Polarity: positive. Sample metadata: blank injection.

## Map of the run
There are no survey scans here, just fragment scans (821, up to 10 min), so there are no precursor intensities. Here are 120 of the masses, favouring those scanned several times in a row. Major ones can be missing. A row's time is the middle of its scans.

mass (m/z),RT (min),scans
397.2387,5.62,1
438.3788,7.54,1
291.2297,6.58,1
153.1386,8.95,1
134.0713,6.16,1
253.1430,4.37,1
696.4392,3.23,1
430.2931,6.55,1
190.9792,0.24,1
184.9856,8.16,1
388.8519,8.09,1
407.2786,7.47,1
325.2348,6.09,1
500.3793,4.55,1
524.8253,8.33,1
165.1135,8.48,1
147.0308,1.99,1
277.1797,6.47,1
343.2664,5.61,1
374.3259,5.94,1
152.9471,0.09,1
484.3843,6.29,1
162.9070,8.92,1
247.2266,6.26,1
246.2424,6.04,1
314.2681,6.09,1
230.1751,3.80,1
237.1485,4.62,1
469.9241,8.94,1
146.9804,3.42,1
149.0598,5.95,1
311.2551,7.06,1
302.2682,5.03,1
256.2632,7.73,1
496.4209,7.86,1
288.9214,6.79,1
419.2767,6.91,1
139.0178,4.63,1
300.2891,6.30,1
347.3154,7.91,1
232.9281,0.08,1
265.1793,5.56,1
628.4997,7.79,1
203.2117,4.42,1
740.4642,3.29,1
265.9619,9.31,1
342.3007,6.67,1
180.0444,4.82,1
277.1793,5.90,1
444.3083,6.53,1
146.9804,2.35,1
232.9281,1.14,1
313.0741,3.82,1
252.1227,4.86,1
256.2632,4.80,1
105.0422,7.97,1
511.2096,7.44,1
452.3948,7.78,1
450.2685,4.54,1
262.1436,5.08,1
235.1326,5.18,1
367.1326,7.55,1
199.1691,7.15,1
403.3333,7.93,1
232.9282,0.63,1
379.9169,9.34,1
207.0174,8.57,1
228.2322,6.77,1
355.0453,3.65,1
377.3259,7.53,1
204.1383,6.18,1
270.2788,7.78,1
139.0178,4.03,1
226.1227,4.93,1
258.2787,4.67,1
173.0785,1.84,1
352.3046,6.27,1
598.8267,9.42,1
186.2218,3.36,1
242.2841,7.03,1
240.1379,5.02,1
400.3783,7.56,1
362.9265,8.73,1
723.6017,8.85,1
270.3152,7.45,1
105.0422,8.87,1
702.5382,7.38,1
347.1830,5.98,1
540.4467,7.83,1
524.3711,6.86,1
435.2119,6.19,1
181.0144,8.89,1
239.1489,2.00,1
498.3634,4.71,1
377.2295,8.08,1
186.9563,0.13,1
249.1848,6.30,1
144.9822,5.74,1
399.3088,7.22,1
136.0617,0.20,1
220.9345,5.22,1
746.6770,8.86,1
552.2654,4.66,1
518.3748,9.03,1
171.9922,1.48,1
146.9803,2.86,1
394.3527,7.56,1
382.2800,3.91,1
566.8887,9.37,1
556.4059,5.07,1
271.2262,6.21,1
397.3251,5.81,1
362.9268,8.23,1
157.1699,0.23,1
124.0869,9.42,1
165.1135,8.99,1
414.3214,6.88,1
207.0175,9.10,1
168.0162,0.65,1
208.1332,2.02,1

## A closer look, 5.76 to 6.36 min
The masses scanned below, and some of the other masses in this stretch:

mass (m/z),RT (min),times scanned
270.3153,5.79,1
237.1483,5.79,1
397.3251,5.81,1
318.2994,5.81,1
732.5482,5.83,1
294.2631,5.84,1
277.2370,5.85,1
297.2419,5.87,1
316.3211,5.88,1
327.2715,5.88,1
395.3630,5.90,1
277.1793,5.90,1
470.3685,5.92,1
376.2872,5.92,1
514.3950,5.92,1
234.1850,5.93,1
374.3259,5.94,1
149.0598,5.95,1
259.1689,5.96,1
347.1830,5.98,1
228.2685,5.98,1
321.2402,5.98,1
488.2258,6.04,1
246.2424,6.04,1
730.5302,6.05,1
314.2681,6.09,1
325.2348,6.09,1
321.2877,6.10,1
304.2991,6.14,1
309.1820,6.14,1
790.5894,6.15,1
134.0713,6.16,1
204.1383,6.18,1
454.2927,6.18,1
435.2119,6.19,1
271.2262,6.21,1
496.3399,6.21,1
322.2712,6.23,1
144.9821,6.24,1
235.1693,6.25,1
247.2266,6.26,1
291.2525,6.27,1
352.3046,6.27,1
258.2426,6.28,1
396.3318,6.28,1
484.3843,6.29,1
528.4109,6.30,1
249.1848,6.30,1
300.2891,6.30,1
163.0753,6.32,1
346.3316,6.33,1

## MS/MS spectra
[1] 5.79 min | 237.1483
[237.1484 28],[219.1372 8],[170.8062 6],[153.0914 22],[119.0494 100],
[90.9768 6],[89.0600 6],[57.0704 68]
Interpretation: The ion is C14H21O3+.
Peaks: 57.0704 C4H9+ (loss of C10H12O3); 119.0494 C8H7O+ (loss of C6H14O2); 153.0914 C9H13O2+ (loss of C5H8O); 219.1372 C14H19O2+ (loss of H2O); 237.1484 C14H21O3+ precursor

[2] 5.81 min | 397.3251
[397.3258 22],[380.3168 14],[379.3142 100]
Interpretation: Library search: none. Formula candidates: C23H45N2OS+, score 0.13. Losses from the precursor: H2O to 379.3142.

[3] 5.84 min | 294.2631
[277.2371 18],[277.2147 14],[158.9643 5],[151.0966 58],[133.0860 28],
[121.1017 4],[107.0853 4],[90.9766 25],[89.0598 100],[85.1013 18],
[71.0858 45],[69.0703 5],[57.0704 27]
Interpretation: Ion C15H36NO4+, likely [M+NH4]+ of C15H32O4; structure open. Class: Organooxygen compounds.
Possible structures for C15H32O4 [M+NH4]+ (probability): 2-[2-(2-nonoxyethoxy)ethoxy]ethanol, CCCCCCCCCOCCOCCOCCO 49%; 2-[2-[2-(7-methyloctoxy)ethoxy]ethoxy]ethanol, CC(C)CCCCCCOCCOCCOCCO 4%; 2-[2-[2-(6-methyloctoxy)ethoxy]ethoxy]ethanol, CCC(C)CCCCCOCCOCCOCCO 4%; other 43%
Peaks: 57.0704 C4H9+; 69.0703 C5H9+; 71.0858 C5H11+; 85.1013 C6H13+; 107.0853 C8H11+; 121.1017 C9H13+; 151.0966 C6H15O4+ (loss of C9H21N); 277.2371 C15H33O4+ (loss of NH3)

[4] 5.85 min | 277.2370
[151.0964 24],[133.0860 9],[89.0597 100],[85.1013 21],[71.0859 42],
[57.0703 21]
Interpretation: Elutes with scan 3, and the two masses fit one molecule, C15H32O4, as [M+NH4]+ there and [M+H]+ here. [M+H]+ of C15H32O4; best candidate, uncertain: 2-[2-(2-nonoxyethoxy)ethoxy]ethanol, CCCCCCCCCOCCOCCOCCO. Class: Organooxygen compounds.
Possible structures for C15H32O4 [M+H]+ (probability): 2-[2-(2-nonoxyethoxy)ethoxy]ethanol, CCCCCCCCCOCCOCCOCCO 64%; other 36%
Peaks: 57.0703 C4H9+; 71.0859 C5H11+; 85.1013 C6H13+ (loss of C9H20O4); 151.0964 C6H15O4+ (loss of C9H18)

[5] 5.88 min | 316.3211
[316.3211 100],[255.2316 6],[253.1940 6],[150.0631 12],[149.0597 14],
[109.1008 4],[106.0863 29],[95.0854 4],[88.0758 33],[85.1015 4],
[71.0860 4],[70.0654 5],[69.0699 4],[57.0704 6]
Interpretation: The ion is C19H42NO2+.
Peaks: 57.0704 C4H9+; 69.0699 C5H9+; 71.0860 C5H11+; 85.1015 C6H13+; 95.0854 C7H11+; 109.1008 C8H13+; 316.3211 C19H42NO2+ precursor

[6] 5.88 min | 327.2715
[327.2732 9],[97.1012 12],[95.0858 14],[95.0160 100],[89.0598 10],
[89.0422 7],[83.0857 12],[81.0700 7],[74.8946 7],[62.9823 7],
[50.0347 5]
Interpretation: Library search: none. No confident formula. Low-mass fragments fit 97.1012 C7H13+, 95.0858 C7H11+, 89.0598 C4H9O2+, 83.0857 C6H11+, 81.0700 C6H9+.

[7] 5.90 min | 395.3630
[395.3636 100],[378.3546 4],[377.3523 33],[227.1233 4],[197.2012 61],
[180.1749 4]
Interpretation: Ion formula probably C24H47N2O2+.
Possible structures for C24H46N2O2 [M+H]+ (probability): 1,14-diazacyclohexacosane-2,15-dione, O=C1CCCCCCCCCCCNC(=O)CCCCCCCCCCCN1 35%; other 65%
Peaks: 180.1749 C12H22N+; 197.2012 C12H25N2+ (loss of C12H22O2); 377.3523 C24H45N2O+ (loss of H2O); 395.3636 C24H47N2O2+ precursor

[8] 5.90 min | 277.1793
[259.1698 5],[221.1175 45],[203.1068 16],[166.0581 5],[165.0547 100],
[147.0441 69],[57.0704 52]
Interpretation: The ion is C17H25O3+. Class: Cinnamic acids and derivatives.
Peaks: 57.0704 C4H9+; 147.0441 C9H7O2+ (loss of C8H18O); 165.0547 C9H9O3+ (loss of C8H16); 203.1068 C13H15O2+ (loss of C4H10O); 221.1175 C13H17O3+ (loss of C4H8); 259.1698 C17H23O2+ (loss of H2O)

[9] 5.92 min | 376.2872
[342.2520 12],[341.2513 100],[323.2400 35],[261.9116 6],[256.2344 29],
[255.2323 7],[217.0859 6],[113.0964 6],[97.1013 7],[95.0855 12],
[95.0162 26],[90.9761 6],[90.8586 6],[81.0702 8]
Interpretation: Ion formula probably C20H42NO3S+.
Peaks: 81.0702 C6H9+; 95.0162 C2H7O2S+; 95.0855 C7H11+; 97.1013 C7H13+; 113.0964 C7H13O+; 255.2323 C16H31O2+ (loss of C4H11NOS); 323.2400 C20H35OS+ (loss of 2 H2O + NH3); 341.2513 C20H37O2S+ (loss of H2O + NH3)

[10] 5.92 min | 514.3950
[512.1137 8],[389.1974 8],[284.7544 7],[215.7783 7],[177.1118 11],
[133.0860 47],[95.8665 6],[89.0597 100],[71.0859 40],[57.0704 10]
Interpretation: Ion C25H56NO9+, likely [M+NH4]+ of C25H52O9; structure open. Class: Organooxygen compounds.
Possible structures for C25H52O9 [M+NH4]+ (probability): CCCCCCCCCOCCOCCOCCOCCOCCOCCOCCOCCO 46%; CC(C)CCCCCCOCCOCCOCCOCCOCCOCCOCCOCCO (in silico) 3%; other 51%
Peaks: 57.0704 C4H9+; 71.0859 C5H11+; 89.0597 C4H9O2+; 133.0860 C6H13O3+; 177.1118 C8H17O4+

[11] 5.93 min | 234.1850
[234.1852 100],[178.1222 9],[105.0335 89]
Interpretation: The ion is C15H24NO+. Class: Benzene and substituted derivatives.
Peaks: 105.0335 C7H5O+ (loss of C8H19N); 178.1222 C11H16NO+ (loss of C4H8); 234.1852 C15H24NO+ precursor

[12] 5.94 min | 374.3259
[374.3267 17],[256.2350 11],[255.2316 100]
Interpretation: [M]+ of C21H44NO4; probably bis(2-hydroxyethyl)-methyl-(2-tetradecanoyloxyethyl)azanium, CCCCCCCCCCCCCC(=O)OCC[N+](C)(CCO)CCO or a near isomer.
Peaks: 255.2316 C16H31O2+ (loss of C5H13NO2); 374.3267 C21H44NO4+ precursor

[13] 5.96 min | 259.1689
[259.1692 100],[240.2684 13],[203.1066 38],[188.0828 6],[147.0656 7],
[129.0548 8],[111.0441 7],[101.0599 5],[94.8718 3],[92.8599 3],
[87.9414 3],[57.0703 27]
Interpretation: The ion is C17H23O2+.
Peaks: 57.0703 C4H9+; 101.0599 C5H9O2+ (loss of C12H14); 111.0441 C6H7O2+ (loss of C11H16); 188.0828 C12H12O2+•; 203.1066 C13H15O2+ (loss of C4H8); 259.1692 C17H23O2+ precursor

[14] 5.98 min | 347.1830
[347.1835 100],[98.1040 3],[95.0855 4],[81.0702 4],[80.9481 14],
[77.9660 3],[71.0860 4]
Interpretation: Ion formula probably C18H28NaO5+. This ion alone may not settle the call.

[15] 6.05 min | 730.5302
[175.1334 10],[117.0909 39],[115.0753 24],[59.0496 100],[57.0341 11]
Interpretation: Ion formula probably C36H76NO13+.
Possible structures for C36H72O13 [M+NH4]+ (probability): CC(O)COC(C)COC(C)COC(C)COC(C)COC(C)COC(C)COC(C)COC(C)COC(C)COC(C)COCC1CO1 (in silico) 12%; other 88%
Peaks: 57.0341 C3H5O+; 59.0496 C3H7O+; 115.0753 C6H11O2+; 117.0909 C6H13O2+; 175.1334 C9H19O3+

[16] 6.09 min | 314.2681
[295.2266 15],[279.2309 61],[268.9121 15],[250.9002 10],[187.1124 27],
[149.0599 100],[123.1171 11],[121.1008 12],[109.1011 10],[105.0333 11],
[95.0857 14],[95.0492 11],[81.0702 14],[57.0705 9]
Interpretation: Ion formula probably C18H36NO3+.

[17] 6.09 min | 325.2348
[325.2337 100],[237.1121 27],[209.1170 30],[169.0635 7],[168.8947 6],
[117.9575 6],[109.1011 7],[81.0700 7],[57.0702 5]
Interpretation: Ion formula probably C17H34NaO4+.

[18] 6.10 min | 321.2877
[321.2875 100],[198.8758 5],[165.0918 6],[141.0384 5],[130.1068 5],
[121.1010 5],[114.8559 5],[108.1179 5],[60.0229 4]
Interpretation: The ion is C18H38N2NaO+. This ion alone may not settle the call.

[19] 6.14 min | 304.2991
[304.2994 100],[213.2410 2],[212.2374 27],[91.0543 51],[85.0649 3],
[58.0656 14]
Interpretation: Benzododecinium, CCCCCCCCCCCC[N+](C)(C)Cc1ccccc1 or a close isomer (C21H38N, [M]+). Class: Benzene and substituted derivatives.
Peaks: 58.0656 C3H8N+; 91.0543 C7H7+; 212.2374 C14H30N+ (loss of C7H8); 304.2994 C21H38N+ precursor

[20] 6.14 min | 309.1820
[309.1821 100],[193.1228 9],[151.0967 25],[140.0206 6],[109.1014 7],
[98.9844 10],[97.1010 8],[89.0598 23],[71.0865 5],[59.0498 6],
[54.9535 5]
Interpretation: Ion formula probably C16H30KO3+. This ion alone may not settle the call.
Peaks: 59.0498 C3H7O+; 71.0865 C5H11+; 97.1010 C7H13+; 98.9844 C2H4KO2+; 109.1014 C8H13+; 309.1821 C16H30KO3+ precursor

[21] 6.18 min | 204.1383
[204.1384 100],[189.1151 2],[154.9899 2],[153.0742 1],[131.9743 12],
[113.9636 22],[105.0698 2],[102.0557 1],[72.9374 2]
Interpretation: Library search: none. No confident formula. Low-mass fragments fit 105.0698 C8H9+.

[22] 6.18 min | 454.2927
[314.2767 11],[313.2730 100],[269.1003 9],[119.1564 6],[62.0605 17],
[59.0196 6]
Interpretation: Fragments are those of a lysophosphatidylethanolamine. Mass fits LPE 16:0, C21H44NO7P, as [M+H]+.
Peaks: 62.0605 C2H8NO+; 313.2730 C19H37O3+ (loss of C2H8NO4P)

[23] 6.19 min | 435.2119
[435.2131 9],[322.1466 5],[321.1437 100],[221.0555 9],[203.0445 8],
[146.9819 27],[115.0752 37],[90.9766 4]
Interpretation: Ion C18H37NaO8P+, likely [M+Na]+ of C18H37O8P; structure open. Class: Organic phosphoric acids and derivatives.
Possible structures for C18H37O8P [M+Na]+ (probability): bis(2-butoxyethyl) 2-(4-oxobutoxy)ethyl phosphate, CCCCOCCOP(=O)(OCCOCCCC)OCCOCCCC=O 11%; CCCCOCCOP(=O)(OCCOCCCC)OCCOC(=O)CCC (in silico) 8%; CCCCOCCOP(=O)(OCCOCCCC)OCCOC(=O)C(C)C (in silico) 3%; other 78%
Peaks: 115.0752 C6H11O2+; 146.9819 C2H5NaO4P+; 203.0445 C6H13NaO4P+; 221.0555 C6H15NaO5P+; 435.2131 C18H37NaO8P+ precursor

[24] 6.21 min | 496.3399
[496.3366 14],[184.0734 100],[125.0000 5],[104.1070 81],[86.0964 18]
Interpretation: LPC 16:0, C24H50NO7P, [M+H]+; lysophosphatidylcholine by its class-specific fragments. The spectrum gives chain length, not branching or attachment site.
Peaks: 86.0964 C5H12N+; 104.1070 C5H14NO+; 125.0000 C2H6O4P+; 184.0734 C5H15NO4P+; 496.3366 C24H51NO7P+ precursor

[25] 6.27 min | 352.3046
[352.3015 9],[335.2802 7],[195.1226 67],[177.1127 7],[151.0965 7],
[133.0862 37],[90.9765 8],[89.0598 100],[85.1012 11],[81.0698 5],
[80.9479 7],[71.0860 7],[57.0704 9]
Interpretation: Ion C18H42NO5+, likely [M+NH4]+ of C18H38O5; structure open. Class: Organooxygen compounds.
Possible structures for C18H38O5 [M+NH4]+ (probability): 2-[2-[2-(2-decoxyethoxy)ethoxy]ethoxy]ethanol, CCCCCCCCCCOCCOCCOCCOCCO 37%; 2-[2-[2-[2-(8-methylnonoxy)ethoxy]ethoxy]ethoxy]ethanol, CC(C)CCCCCCCOCCOCCOCCOCCO 5%; other 58%
Peaks: 57.0704 C4H9+; 71.0860 C5H11+; 81.0698 C6H9+; 85.1012 C6H13+; 151.0965 C6H15O4+; 195.1226 C8H19O5+ (loss of C10H23N); 335.2802 C18H39O5+ (loss of NH3)

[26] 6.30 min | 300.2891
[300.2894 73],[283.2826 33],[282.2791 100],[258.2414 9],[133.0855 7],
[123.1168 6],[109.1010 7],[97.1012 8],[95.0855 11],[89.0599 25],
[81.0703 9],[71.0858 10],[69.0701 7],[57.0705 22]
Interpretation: Ion C18H38NO2+, likely [M+H]+ of C18H37NO2; structure open.
Peaks: 57.0705 C4H9+; 69.0701 C5H9+; 71.0858 C5H11+; 81.0703 C6H9+; 95.0855 C7H11+; 97.1012 C7H13+; 109.1010 C8H13+; 123.1168 C9H15+; 258.2414 C15H32NO2+ (loss of C3H6); 282.2791 C18H36NO+ (loss of H2O); 300.2894 C18H38NO2+ precursor

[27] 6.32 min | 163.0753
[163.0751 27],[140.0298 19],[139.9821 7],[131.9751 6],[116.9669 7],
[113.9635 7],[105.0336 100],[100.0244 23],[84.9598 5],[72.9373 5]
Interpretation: The ion is C10H11O2+.
Possible structures (probability): 3-hydroxypropyl benzoate, O=C(OCCCO)c1ccccc1 as [M+H-H2O]+ 5%; Benzoylacetone, CC(=O)CC(=O)c1ccccc1 as [M+H]+ 5%; Allyl benzoate, C=CCOC(=O)c1ccccc1 as [M+H]+ 4%; other 86%
Peaks: 105.0336 C7H5O+ (loss of C3H6O); 163.0751 C10H11O2+ precursor

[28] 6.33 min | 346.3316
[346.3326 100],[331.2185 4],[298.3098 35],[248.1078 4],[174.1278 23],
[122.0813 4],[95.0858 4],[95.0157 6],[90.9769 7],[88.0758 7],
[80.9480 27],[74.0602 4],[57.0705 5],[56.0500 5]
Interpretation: The ion is C20H44NO3+.

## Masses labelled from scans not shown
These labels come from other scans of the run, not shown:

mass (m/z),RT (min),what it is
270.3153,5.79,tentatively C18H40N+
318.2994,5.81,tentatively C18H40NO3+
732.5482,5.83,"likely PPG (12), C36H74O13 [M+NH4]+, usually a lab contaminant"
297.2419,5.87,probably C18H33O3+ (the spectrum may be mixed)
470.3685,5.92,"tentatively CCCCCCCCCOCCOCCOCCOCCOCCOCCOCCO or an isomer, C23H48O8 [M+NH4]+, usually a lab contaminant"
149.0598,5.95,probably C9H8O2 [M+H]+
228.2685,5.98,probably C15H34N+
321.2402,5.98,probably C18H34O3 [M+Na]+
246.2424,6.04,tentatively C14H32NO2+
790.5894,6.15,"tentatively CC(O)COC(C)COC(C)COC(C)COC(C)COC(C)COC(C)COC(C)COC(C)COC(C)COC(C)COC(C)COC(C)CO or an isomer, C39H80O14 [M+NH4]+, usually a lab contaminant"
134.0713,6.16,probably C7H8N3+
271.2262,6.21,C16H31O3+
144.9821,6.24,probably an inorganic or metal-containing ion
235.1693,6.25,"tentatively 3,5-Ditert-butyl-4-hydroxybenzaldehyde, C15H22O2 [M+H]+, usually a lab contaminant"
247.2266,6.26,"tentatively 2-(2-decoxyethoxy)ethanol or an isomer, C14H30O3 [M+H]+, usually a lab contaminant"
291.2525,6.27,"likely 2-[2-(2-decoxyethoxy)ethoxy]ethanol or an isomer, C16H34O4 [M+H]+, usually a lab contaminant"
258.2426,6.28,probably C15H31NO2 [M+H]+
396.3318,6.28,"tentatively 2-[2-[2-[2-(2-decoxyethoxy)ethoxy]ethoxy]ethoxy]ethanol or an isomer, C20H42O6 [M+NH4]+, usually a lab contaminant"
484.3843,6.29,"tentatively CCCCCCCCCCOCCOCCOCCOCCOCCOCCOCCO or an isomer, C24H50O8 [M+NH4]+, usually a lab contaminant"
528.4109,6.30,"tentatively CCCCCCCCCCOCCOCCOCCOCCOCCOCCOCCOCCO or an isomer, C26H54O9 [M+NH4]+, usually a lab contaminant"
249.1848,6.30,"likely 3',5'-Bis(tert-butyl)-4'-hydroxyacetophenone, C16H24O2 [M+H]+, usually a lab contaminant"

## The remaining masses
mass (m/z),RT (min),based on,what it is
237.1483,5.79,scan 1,C14H21O3+
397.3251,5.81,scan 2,unlabelled
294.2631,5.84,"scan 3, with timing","probably [M+NH4]+ of the molecule that gives 277.2370 (tentatively 2-[2-(2-nonoxyethoxy)ethoxy]ethanol), usually a lab contaminant"
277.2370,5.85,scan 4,"tentatively 2-[2-(2-nonoxyethoxy)ethoxy]ethanol, C15H32O4 [M+H]+, usually a lab contaminant"
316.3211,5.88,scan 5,C19H42NO2+
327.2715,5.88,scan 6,unlabelled
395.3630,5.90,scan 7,tentatively C24H47N2O2+
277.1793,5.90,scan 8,C17H25O3+
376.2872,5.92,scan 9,tentatively C20H42NO3S+
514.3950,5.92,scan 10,probably C25H52O9 [M+NH4]+
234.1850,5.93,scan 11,C15H24NO+
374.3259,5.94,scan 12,"likely bis(2-hydroxyethyl)-methyl-(2-tetradecanoyloxyethyl)azanium or an isomer, C21H44NO4 [M]+, usually a lab contaminant"
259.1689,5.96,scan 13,C17H23O2+
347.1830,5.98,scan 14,tentatively C18H28NaO5+
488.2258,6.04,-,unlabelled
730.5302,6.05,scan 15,tentatively C36H76NO13+
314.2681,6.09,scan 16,tentatively C18H36NO3+
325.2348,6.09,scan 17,tentatively C17H34NaO4+
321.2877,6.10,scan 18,probably C18H38N2NaO+
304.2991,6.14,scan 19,"Benzododecinium or an isomer, C21H38N [M]+, usually a lab contaminant"
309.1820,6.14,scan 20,tentatively C16H30KO3+
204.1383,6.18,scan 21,unlabelled
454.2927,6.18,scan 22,"LPE 16:0, C21H44NO7P [M+H]+"
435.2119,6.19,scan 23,probably C18H37O8P [M+Na]+
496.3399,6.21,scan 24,"LPC 16:0, C24H50NO7P [M+H]+"
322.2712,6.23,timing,probably [M+Na]+ of the molecule that gives 300.2891 (C18H37NO2)
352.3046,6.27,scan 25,probably C18H38O5 [M+NH4]+
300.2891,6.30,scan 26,probably C18H37NO2 [M+H]+
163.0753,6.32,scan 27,C10H11O2+
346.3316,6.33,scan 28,probably C20H44NO3+

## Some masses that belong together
- At 5.85 min, 2 masses probably come from one molecule, tentatively 2-[2-(2-nonoxyethoxy)ethoxy]ethanol (C15H32O4), usually a lab contaminant: 277.2370 [M+H]+ and 294.2631 [M+NH4]+.
- At 6.30 min, 2 masses probably come from one molecule, C18H37NO2: 300.2891 [M+H]+ and 322.2712 [M+Na]+.